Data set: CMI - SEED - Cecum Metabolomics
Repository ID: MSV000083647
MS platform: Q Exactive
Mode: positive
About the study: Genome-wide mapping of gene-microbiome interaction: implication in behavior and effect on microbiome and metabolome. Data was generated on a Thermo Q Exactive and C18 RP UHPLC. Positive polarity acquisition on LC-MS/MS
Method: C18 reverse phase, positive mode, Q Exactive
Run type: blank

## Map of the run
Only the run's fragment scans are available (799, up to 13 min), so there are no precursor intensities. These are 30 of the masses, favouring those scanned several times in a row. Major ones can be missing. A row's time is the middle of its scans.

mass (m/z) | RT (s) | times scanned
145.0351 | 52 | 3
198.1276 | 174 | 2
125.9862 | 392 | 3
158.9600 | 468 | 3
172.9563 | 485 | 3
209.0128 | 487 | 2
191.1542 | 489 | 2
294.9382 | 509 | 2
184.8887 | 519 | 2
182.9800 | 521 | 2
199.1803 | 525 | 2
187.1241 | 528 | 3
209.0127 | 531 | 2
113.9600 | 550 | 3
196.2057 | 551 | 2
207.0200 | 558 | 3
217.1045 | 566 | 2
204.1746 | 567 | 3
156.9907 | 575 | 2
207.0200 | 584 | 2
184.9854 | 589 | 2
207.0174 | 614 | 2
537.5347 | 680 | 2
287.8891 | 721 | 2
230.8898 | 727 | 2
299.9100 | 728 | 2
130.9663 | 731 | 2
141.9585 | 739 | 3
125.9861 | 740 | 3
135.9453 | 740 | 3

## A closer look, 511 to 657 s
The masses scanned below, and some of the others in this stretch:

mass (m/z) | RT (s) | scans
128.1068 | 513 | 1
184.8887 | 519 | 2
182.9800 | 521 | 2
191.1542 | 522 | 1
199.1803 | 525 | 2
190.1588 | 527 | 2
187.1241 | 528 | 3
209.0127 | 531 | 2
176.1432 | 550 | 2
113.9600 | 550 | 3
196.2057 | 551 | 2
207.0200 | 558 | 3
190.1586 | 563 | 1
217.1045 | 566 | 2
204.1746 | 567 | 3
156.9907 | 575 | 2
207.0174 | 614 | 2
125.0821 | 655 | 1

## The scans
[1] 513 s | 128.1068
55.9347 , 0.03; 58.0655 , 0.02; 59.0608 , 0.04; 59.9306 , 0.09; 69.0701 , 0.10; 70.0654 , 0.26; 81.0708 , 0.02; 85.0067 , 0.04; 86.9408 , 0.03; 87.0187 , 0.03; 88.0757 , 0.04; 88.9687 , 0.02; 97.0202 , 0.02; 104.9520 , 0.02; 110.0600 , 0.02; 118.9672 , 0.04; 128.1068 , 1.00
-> Ion formula C7H14NO+; adduct and structure open. Estimated probability 0.99.
Possible structures for C7H13NO [M+H]+ (probability):
  1-acetylpiperidine, CC(=O)N1CCCCC1: 0.13
  not listed: 0.87
Assigned peaks:
  58.0655 = C3H8N+ (loss of C4H6O)
  69.0701 = C5H9+ (loss of C2H5NO)
  70.0654 = C4H8N+ (loss of C3H6O)
  81.0708 = C6H9+ (loss of CH5NO)
  88.0757 = C4H10NO+ (loss of C3H4)
  128.1068 = C7H14NO+ (precursor)

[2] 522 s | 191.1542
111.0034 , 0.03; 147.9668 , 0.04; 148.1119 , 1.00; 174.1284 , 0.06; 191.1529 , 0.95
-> Ion C12H19N2+, likely [M+H]+ of C12H18N2; structure open. Estimated probability 0.96.
Possible structures for C12H18N2 [M+H]+ (probability):
  1-(2,3-dimethylphenyl)piperazine, Cc1cccc(N2CCNCC2)c1C: 0.08
  1-(3,4-dimethylphenyl)piperazine, Cc1ccc(N2CCNCC2)cc1C: 0.06
  1-(3,5-dimethylphenyl)piperazine, Cc1cc(C)cc(N2CCNCC2)c1: 0.05
  not listed: 0.81
Assigned peaks:
  148.1119 = C10H14N+ (loss of C2H5N)
  174.1284 = C12H16N+ (loss of NH3)
  191.1529 = C12H19N2+ (precursor)

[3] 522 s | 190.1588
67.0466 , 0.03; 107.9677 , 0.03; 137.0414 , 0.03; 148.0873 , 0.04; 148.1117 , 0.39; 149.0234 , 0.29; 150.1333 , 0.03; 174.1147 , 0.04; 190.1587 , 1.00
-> Ion formula C13H20N+; adduct and structure open. Estimated probability 1.00.
Possible structures for C13H19N [M+H]+ (probability):
  3,3-dimethyl-6-propan-2-yl-1,2-dihydroindole, CC(C)c1ccc2c(c1)NCC2(C)C: 0.04
  2-methyl-8-propan-2-yl-1,2,3,4-tetrahydroquinoline, CC1CCc2cccc(C(C)C)c2N1: 0.04
  3,3-dimethyl-7-propan-2-yl-1,2-dihydroindole, CC(C)c1cccc2c1NCC2(C)C: 0.04
  not listed: 0.88
Assigned peaks:
  148.1117 = C10H14N+ (loss of C3H6)
  190.1587 = C13H20N+ (precursor)

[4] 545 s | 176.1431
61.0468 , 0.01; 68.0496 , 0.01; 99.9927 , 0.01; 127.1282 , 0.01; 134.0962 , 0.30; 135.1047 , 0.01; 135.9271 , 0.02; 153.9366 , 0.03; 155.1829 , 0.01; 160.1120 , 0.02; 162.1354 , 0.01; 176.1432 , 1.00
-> Ion formula C12H18N+; adduct and structure open. Estimated probability 1.00.
Assigned peaks:
  134.0962 = C9H12N+ (loss of C3H6)
  160.1120 = C11H14N+ (loss of CH4)
  176.1432 = C12H18N+ (precursor)

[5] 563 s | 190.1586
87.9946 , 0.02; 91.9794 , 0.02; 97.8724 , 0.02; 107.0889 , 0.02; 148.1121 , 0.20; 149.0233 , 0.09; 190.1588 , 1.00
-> Ion formula C13H20N+; adduct and structure open. Estimated probability 0.99.
Assigned peaks:
  148.1121 = C10H14N+ (loss of C3H6)
  190.1588 = C13H20N+ (precursor)

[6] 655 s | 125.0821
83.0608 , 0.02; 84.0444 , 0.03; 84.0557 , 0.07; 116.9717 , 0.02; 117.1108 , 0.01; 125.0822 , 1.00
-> Ion formula C5H9N4+; adduct and structure open. Estimated probability 1.00.
Assigned peaks:
  83.0608 = C4H7N2+ (loss of CH2N2)
  84.0557 = C3H6N3+ (loss of C2H3N)
  125.0822 = C5H9N4+ (precursor)

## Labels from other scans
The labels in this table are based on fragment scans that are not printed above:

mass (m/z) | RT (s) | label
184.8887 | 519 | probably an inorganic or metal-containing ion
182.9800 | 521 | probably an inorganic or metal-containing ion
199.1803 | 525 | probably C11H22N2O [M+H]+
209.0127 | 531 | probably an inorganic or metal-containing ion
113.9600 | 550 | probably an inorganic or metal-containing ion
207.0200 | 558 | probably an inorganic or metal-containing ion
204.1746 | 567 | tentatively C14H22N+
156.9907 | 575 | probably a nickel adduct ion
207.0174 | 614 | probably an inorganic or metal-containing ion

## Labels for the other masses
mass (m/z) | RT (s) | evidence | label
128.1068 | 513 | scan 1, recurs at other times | C7H14NO+ (perhaps background, or a peak's tail)
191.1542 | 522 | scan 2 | probably C12H18N2 [M+H]+
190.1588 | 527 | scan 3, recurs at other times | C13H20N+ (perhaps background, or a peak's tail)
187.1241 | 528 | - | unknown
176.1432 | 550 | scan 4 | C12H18N+
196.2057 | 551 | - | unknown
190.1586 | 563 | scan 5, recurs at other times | C13H20N+ (perhaps background, or a peak's tail)
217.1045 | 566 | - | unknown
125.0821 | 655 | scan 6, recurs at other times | C5H9N4+ (perhaps background, or a peak's tail)